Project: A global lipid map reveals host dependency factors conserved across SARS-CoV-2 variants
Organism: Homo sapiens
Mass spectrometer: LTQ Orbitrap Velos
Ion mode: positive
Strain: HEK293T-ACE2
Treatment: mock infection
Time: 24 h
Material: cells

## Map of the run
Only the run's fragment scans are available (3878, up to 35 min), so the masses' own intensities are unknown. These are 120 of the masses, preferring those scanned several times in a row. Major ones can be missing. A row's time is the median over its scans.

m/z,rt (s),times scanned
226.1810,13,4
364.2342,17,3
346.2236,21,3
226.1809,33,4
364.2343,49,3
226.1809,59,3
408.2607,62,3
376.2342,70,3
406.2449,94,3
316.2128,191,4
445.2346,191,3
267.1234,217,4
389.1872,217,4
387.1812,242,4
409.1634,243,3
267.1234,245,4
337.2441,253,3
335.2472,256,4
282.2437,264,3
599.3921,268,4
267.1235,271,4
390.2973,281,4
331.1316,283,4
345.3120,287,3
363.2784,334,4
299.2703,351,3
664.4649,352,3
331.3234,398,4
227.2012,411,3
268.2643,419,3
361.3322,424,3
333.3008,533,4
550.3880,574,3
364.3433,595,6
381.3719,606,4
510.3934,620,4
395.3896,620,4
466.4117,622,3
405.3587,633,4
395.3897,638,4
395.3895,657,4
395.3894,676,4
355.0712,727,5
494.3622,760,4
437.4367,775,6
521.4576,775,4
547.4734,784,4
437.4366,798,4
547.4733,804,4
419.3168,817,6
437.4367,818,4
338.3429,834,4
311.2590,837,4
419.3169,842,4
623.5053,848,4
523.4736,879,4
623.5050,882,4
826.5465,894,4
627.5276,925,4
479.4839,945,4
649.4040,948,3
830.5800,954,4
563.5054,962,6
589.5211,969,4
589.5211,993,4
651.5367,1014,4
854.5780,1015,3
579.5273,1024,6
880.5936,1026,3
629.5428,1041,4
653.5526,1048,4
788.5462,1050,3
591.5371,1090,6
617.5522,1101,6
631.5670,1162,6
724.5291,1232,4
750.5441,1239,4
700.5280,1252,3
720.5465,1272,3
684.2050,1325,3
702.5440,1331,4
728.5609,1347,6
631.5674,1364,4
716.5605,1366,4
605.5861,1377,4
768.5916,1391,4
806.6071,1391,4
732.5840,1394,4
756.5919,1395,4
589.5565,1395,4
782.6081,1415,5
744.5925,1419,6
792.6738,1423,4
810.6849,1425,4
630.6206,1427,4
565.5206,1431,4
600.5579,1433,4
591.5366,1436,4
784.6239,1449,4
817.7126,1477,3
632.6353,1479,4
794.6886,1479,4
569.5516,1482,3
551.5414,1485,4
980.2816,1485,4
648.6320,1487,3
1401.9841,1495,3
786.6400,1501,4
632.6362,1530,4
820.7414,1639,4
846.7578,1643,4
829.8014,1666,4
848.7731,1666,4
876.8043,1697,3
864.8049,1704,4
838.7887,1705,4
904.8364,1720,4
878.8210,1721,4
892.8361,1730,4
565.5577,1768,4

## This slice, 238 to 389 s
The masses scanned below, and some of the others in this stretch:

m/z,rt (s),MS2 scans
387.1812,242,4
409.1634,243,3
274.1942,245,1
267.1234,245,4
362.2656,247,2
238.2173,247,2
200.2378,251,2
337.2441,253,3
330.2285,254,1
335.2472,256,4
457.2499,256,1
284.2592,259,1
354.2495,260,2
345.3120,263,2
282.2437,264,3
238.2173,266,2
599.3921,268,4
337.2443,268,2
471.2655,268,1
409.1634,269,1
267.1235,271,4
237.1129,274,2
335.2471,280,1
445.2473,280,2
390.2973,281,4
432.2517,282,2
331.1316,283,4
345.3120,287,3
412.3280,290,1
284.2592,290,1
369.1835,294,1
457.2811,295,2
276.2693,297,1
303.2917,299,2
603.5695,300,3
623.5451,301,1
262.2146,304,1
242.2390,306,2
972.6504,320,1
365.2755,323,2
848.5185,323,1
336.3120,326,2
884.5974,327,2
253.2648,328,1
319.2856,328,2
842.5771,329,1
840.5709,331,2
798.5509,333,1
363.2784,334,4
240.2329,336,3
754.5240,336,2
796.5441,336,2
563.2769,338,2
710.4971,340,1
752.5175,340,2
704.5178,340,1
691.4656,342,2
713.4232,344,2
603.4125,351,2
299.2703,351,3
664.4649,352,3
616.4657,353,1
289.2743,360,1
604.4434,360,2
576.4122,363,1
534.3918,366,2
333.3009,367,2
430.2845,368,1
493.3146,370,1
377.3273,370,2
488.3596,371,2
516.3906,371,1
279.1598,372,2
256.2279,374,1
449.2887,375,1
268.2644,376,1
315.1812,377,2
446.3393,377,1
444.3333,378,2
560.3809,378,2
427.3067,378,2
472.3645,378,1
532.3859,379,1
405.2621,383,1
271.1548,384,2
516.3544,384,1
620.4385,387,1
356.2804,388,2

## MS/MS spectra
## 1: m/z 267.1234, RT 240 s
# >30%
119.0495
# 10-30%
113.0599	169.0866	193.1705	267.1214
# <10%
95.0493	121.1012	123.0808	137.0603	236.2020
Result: Ion C14H19O5+, likely [M+H]+ of C14H18O5; structure open. Likely class: Benzene and substituted derivatives.
Assigned peaks:
- 267.1214 C14H19O5+ (precursor)
- 169.0866 C9H13O3+ (loss of C5H6O2)
- 137.0603 C8H9O2+
- 123.0808 C8H11O+
- 121.1012 C9H13+
- 119.0495 C8H7O+
- 113.0599 C6H9O2+
- 95.0493 C6H7O+

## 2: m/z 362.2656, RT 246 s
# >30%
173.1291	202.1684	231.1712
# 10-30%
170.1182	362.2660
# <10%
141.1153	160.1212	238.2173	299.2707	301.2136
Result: Tentative formulas, best first: C17H36N3O5+, score 0.65. Assuming C17H36N3O5+: fragments: 301.2136 C15H29N2O4+, 238.2173 C15H28NO+, 231.1712 C11H23N2O3+, 173.1291 C8H17N2O2+, 170.1182 C9H16NO2+.

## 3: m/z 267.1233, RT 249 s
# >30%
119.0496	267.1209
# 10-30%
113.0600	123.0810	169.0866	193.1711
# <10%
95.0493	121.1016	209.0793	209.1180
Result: Ion C14H19O5+, likely [M+H]+ of C14H18O5; structure open. Likely class: Benzene and substituted derivatives.
Assigned peaks:
- 267.1209 C14H19O5+ (precursor)
- 209.1180 C12H17O3+ (loss of C2H2O2)
- 169.0866 C9H13O3+ (loss of C5H6O2)
- 123.0810 C8H11O+
- 121.1016 C9H13+
- 119.0496 C8H7O+
- 113.0600 C6H9O2+
- 95.0493 C6H7O+

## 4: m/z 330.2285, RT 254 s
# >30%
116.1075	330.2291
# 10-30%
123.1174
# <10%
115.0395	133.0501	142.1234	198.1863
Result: Ion C17H32NO5+, likely [M+H]+ of C17H31NO5; structure open. Likely class: Fatty Acyls.
Assigned peaks:
- 330.2291 C17H32NO5+ (precursor)
- 142.1234 C8H16NO+
- 123.1174 C9H15+
- 116.1075 C6H14NO+
Ranked candidates for C17H31NO5 [M+H]+:
- COCCN1C(C)(C)CC(OC(=O)CCCC(=O)O)CC1(C)C (in silico), p=0.09
- COCCN1C(C)(C)CC(OC(=O)CCC(=O)OC)CC1(C)C (in silico), p=0.06
- none of these, p=0.85

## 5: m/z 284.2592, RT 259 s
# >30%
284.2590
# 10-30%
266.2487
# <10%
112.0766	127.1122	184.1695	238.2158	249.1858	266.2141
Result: The ion is C17H34NO2+.
Assigned peaks:
- 284.2590 C17H34NO2+ (precursor)
- 266.2487 C17H32NO+ (loss of H2O)
- 184.1695 C11H22NO+
- 127.1122 C8H15O+
- 112.0766 C6H10NO+

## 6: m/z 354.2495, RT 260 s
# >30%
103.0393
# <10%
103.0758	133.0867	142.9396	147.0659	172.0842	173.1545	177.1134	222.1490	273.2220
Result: Ion C16H36NO7+, likely [M+NH4]+ of C16H32O7; structure open.
Assigned peaks:
- 177.1134 C8H17O4+
- 173.1545 C10H21O2+
- 147.0659 C6H11O4+
- 133.0867 C6H13O3+
- 103.0393 C4H7O3+
Ranked candidates for C16H32O7 [M+NH4]+:
- 2-[2-[2-[2-(2-hexoxyethoxy)ethoxy]ethoxy]ethoxy]acetic acid, CCCCCCOCCOCCOCCOCCOCC(=O)O, p=0.43
- CCCCCCOCCOCCOCCOCCOC(=O)OC (in silico), p=0.03
- none of these, p=0.54

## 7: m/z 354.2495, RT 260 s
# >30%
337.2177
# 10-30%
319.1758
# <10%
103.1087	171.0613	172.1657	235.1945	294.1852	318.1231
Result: The ion is C16H36NO7+. This scan alone may not settle the call.

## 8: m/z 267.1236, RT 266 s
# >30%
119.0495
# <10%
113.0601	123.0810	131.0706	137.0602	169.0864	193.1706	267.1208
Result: Ion C14H19O5+, likely [M+H]+ of C14H18O5; structure open. Likely class: Benzene and substituted derivatives.
Assigned peaks:
- 267.1208 C14H19O5+ (precursor)
- 169.0864 C9H13O3+ (loss of C5H6O2)
- 137.0602 C8H9O2+
- 119.0495 C8H7O+
- 113.0601 C6H9O2+

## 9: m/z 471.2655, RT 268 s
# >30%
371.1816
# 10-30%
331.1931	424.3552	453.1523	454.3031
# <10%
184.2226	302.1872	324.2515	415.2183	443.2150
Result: Ion formula probably C30H35N2O3+.
Assigned peaks:
- 371.1816 C29H23+
- 331.1931 C23H25NO+•

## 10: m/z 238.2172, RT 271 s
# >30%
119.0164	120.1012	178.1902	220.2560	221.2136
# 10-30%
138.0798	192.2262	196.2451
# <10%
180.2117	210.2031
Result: Ion formula probably C15H28NO+. This scan alone may not settle the call. Some main peaks are unassigned, so the spectrum may be mixed.

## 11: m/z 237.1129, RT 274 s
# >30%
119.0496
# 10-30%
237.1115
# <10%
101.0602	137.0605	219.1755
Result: The ion is C13H17O4+. Likely class: Benzene and substituted derivatives.
Assigned peaks:
- 237.1115 C13H17O4+ (precursor)
- 137.0605 C8H9O2+
- 119.0496 C8H7O+

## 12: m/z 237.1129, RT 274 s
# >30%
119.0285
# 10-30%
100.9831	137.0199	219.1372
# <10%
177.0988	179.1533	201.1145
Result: The ion is C13H17O4+. This scan alone may not settle the call. Some main peaks are unassigned, so the spectrum may be mixed.

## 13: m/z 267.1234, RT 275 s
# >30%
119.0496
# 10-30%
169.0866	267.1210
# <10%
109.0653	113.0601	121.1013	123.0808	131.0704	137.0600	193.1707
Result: Ion C14H19O5+, likely [M+H]+ of C14H18O5; structure open. Likely class: Benzene and substituted derivatives.
Assigned peaks:
- 267.1210 C14H19O5+ (precursor)
- 169.0866 C9H13O3+ (loss of C5H6O2)
- 137.0600 C8H9O2+
- 123.0808 C8H11O+
- 119.0496 C8H7O+
- 113.0601 C6H9O2+

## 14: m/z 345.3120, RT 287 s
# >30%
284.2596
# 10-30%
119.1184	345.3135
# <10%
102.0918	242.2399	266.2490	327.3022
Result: Ion formula probably C19H41N2O3+.
Assigned peaks:
- 345.3135 C19H41N2O3+ (precursor)
- 327.3022 C19H39N2O2+ (loss of H2O)
- 284.2596 C17H34NO2+ (loss of C2H7NO)
- 266.2490 C17H32NO+
- 119.1184 C5H15N2O+
Ranked candidates for C19H40N2O3 [M+H]+:
- C[N+](C)([O-])CCCNC(=O)CCCCCCCCCCCCCO (in silico), p=0.13
- none of these, p=0.87

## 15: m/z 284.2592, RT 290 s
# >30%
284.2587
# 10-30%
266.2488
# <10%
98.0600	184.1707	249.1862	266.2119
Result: The ion is C17H34NO2+.
Assigned peaks:
- 284.2587 C17H34NO2+ (precursor)
- 266.2488 C17H32NO+ (loss of H2O)
- 184.1707 C11H22NO+

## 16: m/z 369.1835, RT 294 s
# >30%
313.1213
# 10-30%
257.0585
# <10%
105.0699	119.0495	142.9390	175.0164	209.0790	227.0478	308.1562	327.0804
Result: Neutral losses: C4H8 to 313.1213. Tentative formulas, best first: C24H26NaO2+, score 0.09.

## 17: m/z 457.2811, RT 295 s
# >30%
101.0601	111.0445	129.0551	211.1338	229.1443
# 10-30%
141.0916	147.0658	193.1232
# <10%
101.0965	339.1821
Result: Ion formula probably C24H41O8+.
Assigned peaks:
- 339.1821 C18H27O6+
- 229.1443 C12H21O4+
- 211.1338 C12H19O3+
- 193.1232 C12H17O2+
- 147.0658 C6H11O4+
- 141.0916 C8H13O2+
- 129.0551 C6H9O3+
- 111.0445 C6H7O2+
- 101.0965 C6H13O+
- 101.0601 C5H9O2+

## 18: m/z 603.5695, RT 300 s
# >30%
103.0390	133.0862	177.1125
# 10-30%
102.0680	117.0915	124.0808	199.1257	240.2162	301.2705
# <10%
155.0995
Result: Low-mass fragments fit 117.0915 C6H13O2+, 103.0390 C4H7O3+. Tentative formulas, best first: C35H75N2O5+, score 0.48.

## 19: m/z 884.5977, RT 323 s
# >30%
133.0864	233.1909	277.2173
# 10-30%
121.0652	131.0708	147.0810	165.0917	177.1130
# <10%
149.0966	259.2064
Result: Ion C44H86NO16+, likely [M+NH4]+ of C44H82O16; structure open.
Assigned peaks:
- 277.2173 C18H29O2+
- 259.2064 C18H27O+
- 233.1909 C16H25O+
- 177.1130 C8H17O4+
- 165.0917 C10H13O2+
- 149.0966 C10H13O+
- 147.0810 C10H11O+
- 133.0864 C6H13O3+
- 131.0708 C6H11O3+
- 121.0652 C8H9O+
Ranked candidates for C44H82O16 [M+NH4]+:
- CC(C)(C)CC(C)(C)c1ccc(OCCOCCOCCOCCOCCOCCOCCOCCOCCOCCOCCOCCOCCOCCOCCO)cc1, p=0.42
- CCCCCCCCc1ccc(OCCOCCOCCOCCOCCOCCOCCOCCOCCOCCOCCOCCOCCOCCOCCO)cc1, p=0.12
- none of these, p=0.46

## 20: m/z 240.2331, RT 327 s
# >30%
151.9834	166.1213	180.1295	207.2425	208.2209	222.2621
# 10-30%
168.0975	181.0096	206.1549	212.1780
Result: Ion formula probably C15H30NO+. This scan alone may not settle the call. Some main peaks are unassigned, so the spectrum may be mixed.

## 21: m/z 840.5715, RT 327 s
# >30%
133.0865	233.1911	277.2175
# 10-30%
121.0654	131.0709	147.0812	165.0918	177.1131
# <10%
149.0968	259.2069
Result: Ion C42H82NO15+, likely [M+NH4]+ of C42H78O15; structure open.
Assigned peaks:
- 277.2175 C18H29O2+
- 259.2069 C18H27O+
- 233.1911 C16H25O+
- 177.1131 C8H17O4+
- 165.0918 C10H13O2+
- 149.0968 C10H13O+
- 147.0812 C10H11O+
- 133.0865 C6H13O3+
- 131.0709 C6H11O3+
- 121.0654 C8H9O+
Ranked candidates for C42H78O15 [M+NH4]+:
- Triton X-100.14, CC(C)(C)CC(C)(C)c1ccc(OCCOCCOCCOCCOCCOCCOCCOCCOCCOCCOCCOCCOCCOCCO)cc1, p=0.45
- CCCCCCCCc1ccc(OCCOCCOCCOCCOCCOCCOCCOCCOCCOCCOCCOCCOCCOCCO)cc1, p=0.15
- none of these, p=0.40

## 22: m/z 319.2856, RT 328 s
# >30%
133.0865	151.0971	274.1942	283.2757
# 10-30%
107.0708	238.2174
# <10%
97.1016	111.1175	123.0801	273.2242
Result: Ion formula probably C18H39O4+. The call may need more than this one scan.
Assigned peaks:
- 151.0971 C6H15O4+
- 123.0801 C8H11O+
- 111.1175 C8H15+
- 107.0708 C4H11O3+
- 97.1016 C7H13+

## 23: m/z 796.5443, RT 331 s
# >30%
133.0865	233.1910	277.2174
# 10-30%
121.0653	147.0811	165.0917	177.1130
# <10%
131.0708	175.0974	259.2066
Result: Ion C40H78NO14+, likely [M+NH4]+ of C40H74O14; structure open.
Assigned peaks:
- 277.2174 C18H29O2+
- 259.2066 C18H27O+
- 233.1910 C16H25O+
- 177.1130 C8H17O4+
- 175.0974 C8H15O4+
- 165.0917 C10H13O2+
- 147.0811 C10H11O+
- 133.0865 C6H13O3+
- 131.0708 C6H11O3+
- 121.0653 C8H9O+
Ranked candidates for C40H74O14 [M+NH4]+:
- Triton X-100.13, CC(C)(C)CC(C)(C)c1ccc(OCCOCCOCCOCCOCCOCCOCCOCCOCCOCCOCCOCCOCCO)cc1, p=0.46
- CCCCCCCCc1ccc(OCCOCCOCCOCCOCCOCCOCCOCCOCCOCCOCCOCCOCCO)cc1, p=0.13
- none of these, p=0.41

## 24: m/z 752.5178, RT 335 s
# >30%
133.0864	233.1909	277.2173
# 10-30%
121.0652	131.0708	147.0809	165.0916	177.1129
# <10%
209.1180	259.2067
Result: Tentatively CC(C)(C)CC(C)(C)c1ccc(OCCOCCOCCOCCOCCOCCOCCOCCOCCOCCOCCOCCO)cc1 or a related isomer (C38H70O13, [M+NH4]+).
Assigned peaks:
- 277.2173 C18H29O2+
- 259.2067 C18H27O+
- 233.1909 C16H25O+
- 209.1180 C12H17O3+
- 177.1129 C8H17O4+
- 165.0916 C10H13O2+
- 147.0809 C10H11O+
- 133.0864 C6H13O3+
- 131.0708 C6H11O3+
- 121.0652 C8H9O+
Ranked candidates for C38H70O13 [M+NH4]+:
- CC(C)(C)CC(C)(C)c1ccc(OCCOCCOCCOCCOCCOCCOCCOCCOCCOCCOCCOCCO)cc1, p=0.42
- CCCCCCCCc1ccc(OCCOCCOCCOCCOCCOCCOCCOCCOCCOCCOCCOCCO)cc1, p=0.17
- none of these, p=0.41

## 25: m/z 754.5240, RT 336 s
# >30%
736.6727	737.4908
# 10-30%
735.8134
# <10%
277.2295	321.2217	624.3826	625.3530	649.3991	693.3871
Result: Ion formula probably C38H74NO13+. What was isolated is the M+2 isotope of that ion.

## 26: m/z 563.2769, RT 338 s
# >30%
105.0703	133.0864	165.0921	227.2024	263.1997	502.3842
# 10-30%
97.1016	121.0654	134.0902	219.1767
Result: Low-mass fragments fit 165.0921 C10H13O2+, 133.0864 C6H13O3+, 121.0654 C8H9O+, 105.0703 C8H9+, 97.1016 C7H13+.

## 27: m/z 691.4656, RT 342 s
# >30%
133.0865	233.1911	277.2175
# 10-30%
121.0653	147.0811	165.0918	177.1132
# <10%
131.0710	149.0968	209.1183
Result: The ion is C36H67O12+.
Assigned peaks:
- 277.2175 C18H29O2+
- 233.1911 C16H25O+
- 209.1183 C12H17O3+
- 177.1132 C8H17O4+
- 165.0918 C10H13O2+
- 149.0968 C10H13O+
- 147.0811 C10H11O+
- 133.0865 C6H13O3+
- 131.0710 C6H11O3+
- 121.0653 C8H9O+

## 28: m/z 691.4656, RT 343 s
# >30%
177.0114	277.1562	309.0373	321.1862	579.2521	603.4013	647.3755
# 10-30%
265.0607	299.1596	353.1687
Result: The ion is C36H67O12+. This scan alone may not settle the call. Some main peaks are unassigned, so the spectrum may be mixed.

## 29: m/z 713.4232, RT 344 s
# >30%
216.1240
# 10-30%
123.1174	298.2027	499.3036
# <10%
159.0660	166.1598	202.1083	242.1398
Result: Low-mass fragments fit 123.1174 C9H15+. Tentative formulas, best first: C36H61N2O12+, score 0.27.

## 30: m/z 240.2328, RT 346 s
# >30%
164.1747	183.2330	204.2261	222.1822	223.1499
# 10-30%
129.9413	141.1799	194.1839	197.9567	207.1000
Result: Ion formula probably C15H30NO+. This scan alone may not settle the call. Some main peaks are unassigned, so the spectrum may be mixed.

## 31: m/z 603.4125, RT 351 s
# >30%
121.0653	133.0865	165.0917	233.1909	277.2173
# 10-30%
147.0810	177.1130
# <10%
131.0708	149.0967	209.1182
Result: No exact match. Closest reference: Nonoxynol-9, CCCCCCCCCc1ccc(OCCOCCOCCOCCOCCOCCOCCOCCOCCO)cc1 ([M+H]+ 617.4259), shifted by -14.0157 (-CH2). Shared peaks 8, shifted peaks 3. Likely C32H58O10, observed as [M+H]+. Likely change: one CH2 fewer (demethylated form or lower homolog). The link is tentative.
Assigned peaks:
- 277.2173 C18H29O2+
- 233.1909 C16H25O+
- 209.1182 C12H17O3+
- 177.1130 C8H17O4+
- 165.0917 C10H13O2+
- 147.0810 C10H11O+
- 133.0865 C6H13O3+
- 121.0653 C8H9O+

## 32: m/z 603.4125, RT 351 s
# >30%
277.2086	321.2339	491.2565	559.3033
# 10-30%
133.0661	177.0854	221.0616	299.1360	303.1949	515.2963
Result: Ion formula probably C32H59O10+. This scan alone may not settle the call. Some main peaks are unassigned, so the spectrum may be mixed.

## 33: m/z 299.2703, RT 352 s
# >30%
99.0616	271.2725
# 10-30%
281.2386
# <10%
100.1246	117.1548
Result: The ion is C17H35N2O2+. This scan alone may not settle the call.

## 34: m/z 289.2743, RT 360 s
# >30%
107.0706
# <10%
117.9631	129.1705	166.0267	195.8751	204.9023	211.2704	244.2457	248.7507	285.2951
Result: Ion formula probably C17H37O3+. This scan alone may not settle the call.
Assigned peaks:
- 107.0706 C4H11O3+
Ranked candidates for C17H36O3 [M+H]+:
- 2-(2-tridecoxyethoxy)ethanol, CCCCCCCCCCCCCOCCOCCO, p=0.21
- none of these, p=0.79

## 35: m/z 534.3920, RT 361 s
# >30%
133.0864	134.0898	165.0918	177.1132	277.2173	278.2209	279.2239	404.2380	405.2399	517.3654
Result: Ion formula probably C28H54NO8+. What was isolated is the M+2 isotope of that ion.

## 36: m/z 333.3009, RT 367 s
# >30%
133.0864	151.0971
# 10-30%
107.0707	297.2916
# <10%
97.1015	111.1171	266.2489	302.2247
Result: Tentatively 2-[2-(2-tridecoxyethoxy)ethoxy]ethanol, CCCCCCCCCCCCCOCCOCCOCCO or a related isomer (C19H40O4, [M+H]+). Likely class: Organooxygen compounds.
Assigned peaks:
- 151.0971 C6H15O4+
- 111.1171 C8H15+
- 107.0707 C4H11O3+
- 97.1015 C7H13+
Ranked candidates for C19H40O4 [M+H]+:
- 2-[2-(2-tridecoxyethoxy)ethoxy]ethanol, CCCCCCCCCCCCCOCCOCCOCCO, p=0.33
- 2-[2-[2-(11-methyldodecoxy)ethoxy]ethoxy]ethanol, CC(C)CCCCCCCCCCOCCOCCOCCO, p=0.08
- none of these, p=0.59

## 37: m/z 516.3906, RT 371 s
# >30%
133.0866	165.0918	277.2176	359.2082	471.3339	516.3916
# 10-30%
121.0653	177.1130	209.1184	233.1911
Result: Ion C28H54NO7+, likely [M+NH4]+ of C28H50O7; structure open.
Assigned peaks:
- 516.3916 C28H54NO7+ (precursor)
- 471.3339 C26H47O7+ (loss of C2H7N)
- 359.2082 C18H31O7+
- 277.2176 C18H29O2+
- 233.1911 C16H25O+
- 209.1184 C12H17O3+
- 165.0918 C10H13O2+
- 121.0653 C8H9O+

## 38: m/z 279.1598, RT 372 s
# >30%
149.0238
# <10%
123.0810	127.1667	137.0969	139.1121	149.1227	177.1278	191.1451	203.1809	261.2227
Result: Ion C16H23O4+, likely [M+H]+ of C16H22O4; structure open. Likely class: Benzene and substituted derivatives.
Assigned peaks:
- 149.0238 C8H5O3+
- 137.0969 C9H13O+

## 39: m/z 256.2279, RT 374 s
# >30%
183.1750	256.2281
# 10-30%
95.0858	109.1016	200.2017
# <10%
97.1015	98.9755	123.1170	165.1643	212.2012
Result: The ion is C15H30NO2+.
Assigned peaks:
- 256.2281 C15H30NO2+ (precursor)
- 212.2012 C13H26NO+ (loss of C2H4O)
- 200.2017 C12H26NO+ (loss of C3H4O)
- 183.1750 C12H23O+ (loss of C3H7NO)
- 165.1643 C12H21+ (loss of C3H9NO2)
- 123.1170 C9H15+
- 109.1016 C8H13+
- 97.1015 C7H13+
- 95.0858 C7H11+
Ranked candidates for C15H29NO2 [M+H]+:
- N-(3-oxopropyl)dodecanamide, CCCCCCCCCCCC(=O)NCCC=O, p=0.39
- none of these, p=0.61

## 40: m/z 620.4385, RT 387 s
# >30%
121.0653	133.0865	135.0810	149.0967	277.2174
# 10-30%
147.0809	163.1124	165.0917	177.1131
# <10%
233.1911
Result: Tentatively CCCCCCCCc1ccc(OCCOCCOCCOCCOCCOCCOCCOCCOCCO)cc1 or a related isomer (C32H58O10, [M+NH4]+). Likely class: Benzene and substituted derivatives.
Assigned peaks:
- 277.2174 C18H29O2+
- 233.1911 C16H25O+
- 177.1131 C8H17O4+
- 165.0917 C10H13O2+
- 163.1124 C11H15O+
- 149.0967 C10H13O+
- 147.0809 C10H11O+
- 135.0810 C9H11O+
- 133.0865 C6H13O3+
- 121.0653 C8H9O+

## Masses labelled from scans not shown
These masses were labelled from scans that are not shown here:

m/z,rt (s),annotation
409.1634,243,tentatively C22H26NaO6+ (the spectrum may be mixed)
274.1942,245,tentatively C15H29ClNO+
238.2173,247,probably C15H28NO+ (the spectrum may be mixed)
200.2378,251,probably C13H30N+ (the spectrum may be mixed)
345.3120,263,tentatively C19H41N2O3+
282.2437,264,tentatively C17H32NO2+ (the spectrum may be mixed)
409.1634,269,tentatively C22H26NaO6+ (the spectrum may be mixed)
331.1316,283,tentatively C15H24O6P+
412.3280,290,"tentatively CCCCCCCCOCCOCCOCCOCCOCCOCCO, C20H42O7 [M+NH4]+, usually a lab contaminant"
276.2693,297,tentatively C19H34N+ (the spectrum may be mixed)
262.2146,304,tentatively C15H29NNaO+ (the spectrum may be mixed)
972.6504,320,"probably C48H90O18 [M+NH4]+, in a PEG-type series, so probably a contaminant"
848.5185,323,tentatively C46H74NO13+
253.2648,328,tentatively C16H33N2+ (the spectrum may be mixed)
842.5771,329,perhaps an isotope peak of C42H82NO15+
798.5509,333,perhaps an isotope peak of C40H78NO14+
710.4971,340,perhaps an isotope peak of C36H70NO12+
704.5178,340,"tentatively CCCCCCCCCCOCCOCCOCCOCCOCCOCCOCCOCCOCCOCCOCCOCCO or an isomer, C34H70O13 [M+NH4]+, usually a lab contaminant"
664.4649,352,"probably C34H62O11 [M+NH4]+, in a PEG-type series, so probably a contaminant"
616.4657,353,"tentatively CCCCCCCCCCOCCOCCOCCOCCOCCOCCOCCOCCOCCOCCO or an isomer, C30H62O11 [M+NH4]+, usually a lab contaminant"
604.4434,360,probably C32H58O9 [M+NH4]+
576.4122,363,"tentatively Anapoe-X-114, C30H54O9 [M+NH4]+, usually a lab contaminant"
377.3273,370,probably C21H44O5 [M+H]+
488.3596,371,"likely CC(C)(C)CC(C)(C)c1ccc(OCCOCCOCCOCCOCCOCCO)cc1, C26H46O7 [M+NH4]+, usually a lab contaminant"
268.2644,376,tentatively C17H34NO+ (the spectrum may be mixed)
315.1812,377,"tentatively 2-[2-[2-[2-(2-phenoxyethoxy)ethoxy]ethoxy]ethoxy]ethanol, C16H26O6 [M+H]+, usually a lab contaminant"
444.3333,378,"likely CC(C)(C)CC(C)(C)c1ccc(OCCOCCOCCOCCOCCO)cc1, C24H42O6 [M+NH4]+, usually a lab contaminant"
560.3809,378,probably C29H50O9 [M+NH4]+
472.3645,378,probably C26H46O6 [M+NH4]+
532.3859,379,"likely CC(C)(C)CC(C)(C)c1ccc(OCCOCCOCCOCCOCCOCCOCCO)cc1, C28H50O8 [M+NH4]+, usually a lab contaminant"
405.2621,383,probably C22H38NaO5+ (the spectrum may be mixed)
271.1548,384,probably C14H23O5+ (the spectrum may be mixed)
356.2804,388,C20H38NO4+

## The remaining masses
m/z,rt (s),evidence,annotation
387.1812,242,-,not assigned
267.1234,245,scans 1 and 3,probably C14H18O5 [M+H]+
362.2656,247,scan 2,not assigned
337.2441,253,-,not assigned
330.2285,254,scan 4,probably C17H31NO5 [M+H]+
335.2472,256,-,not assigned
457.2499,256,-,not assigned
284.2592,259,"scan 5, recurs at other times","C17H34NO2+ (perhaps background, or a peak's tail)"
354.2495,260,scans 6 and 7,probably C16H32O7 [M+NH4]+
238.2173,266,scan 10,tentatively C15H28NO+ (the spectrum may be mixed)
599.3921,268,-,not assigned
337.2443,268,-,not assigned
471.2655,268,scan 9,tentatively C30H35N2O3+
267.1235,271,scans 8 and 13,probably C14H18O5 [M+H]+
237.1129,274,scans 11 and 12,C13H17O4+
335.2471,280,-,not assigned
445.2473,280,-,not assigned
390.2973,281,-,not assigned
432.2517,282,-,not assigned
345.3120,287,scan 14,tentatively C19H41N2O3+
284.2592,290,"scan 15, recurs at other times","C17H34NO2+ (perhaps background, or a peak's tail)"
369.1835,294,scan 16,not assigned
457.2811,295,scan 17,tentatively C24H41O8+
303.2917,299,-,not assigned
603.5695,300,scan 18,not assigned
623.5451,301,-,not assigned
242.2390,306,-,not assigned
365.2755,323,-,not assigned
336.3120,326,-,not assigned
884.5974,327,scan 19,"probably C44H82O16 [M+NH4]+, in a PEG-type series, so probably a contaminant"
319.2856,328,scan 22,tentatively C18H39O4+
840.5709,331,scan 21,"probably C42H78O15 [M+NH4]+, in a PEG-type series, so probably a contaminant"
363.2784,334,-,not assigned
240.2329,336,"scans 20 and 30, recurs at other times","tentatively C15H30NO+ (the spectrum may be mixed) (perhaps background, or a peak's tail)"
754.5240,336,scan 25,perhaps an isotope peak of C38H74NO13+
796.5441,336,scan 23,"probably C40H74O14 [M+NH4]+, in a PEG-type series, so probably a contaminant"
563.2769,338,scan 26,not assigned
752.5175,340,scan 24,"tentatively CC(C)(C)CC(C)(C)c1ccc(OCCOCCOCCOCCOCCOCCOCCOCCOCCOCCOCCOCCO)cc1 or an isomer, C38H70O13 [M+NH4]+, usually a lab contaminant"
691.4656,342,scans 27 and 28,C36H67O12+
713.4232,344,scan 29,not assigned
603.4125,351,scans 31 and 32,probably C32H58O10 [M+H]+
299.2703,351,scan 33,probably C17H35N2O2+
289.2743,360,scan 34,tentatively C17H37O3+
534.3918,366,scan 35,perhaps an isotope peak of C28H54NO8+
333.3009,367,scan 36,"tentatively 2-[2-(2-tridecoxyethoxy)ethoxy]ethanol or an isomer, C19H40O4 [M+H]+, usually a lab contaminant"
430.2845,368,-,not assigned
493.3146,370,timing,"probably [M+Na]+ of the molecule that gives 488.3596 (C26H46O7), usually a lab contaminant"
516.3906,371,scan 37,probably C28H50O7 [M+NH4]+
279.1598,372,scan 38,probably C16H22O4 [M+H]+
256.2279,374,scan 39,C15H30NO2+
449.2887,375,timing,"probably [M+Na]+ of the molecule that gives 444.3333 (likely CC(C)(C)CC(C)(C)c1ccc(OCCOCCOCCOCCOCCO)cc1), usually a lab contaminant"
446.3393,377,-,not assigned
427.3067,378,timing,"probably [M+H]+ of the molecule that gives 444.3333 (likely CC(C)(C)CC(C)(C)c1ccc(OCCOCCOCCOCCOCCO)cc1), usually a lab contaminant"
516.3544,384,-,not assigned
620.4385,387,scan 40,"tentatively CCCCCCCCc1ccc(OCCOCCOCCOCCOCCOCCOCCOCCOCCO)cc1 or an isomer, C32H58O10 [M+NH4]+, usually a lab contaminant"

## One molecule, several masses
- At 371 s, 2 masses probably come from one molecule, likely CC(C)(C)CC(C)(C)c1ccc(OCCOCCOCCOCCOCCOCCO)cc1 (C26H46O7), usually a lab contaminant: 488.3596 [M+NH4]+ and 493.3146 [M+Na]+.
- At 378 s, 3 masses probably come from one molecule, likely CC(C)(C)CC(C)(C)c1ccc(OCCOCCOCCOCCOCCO)cc1 (C24H42O6), usually a lab contaminant: 444.3333 [M+NH4]+, 427.3067 [M+H]+ and 449.2887 [M+Na]+.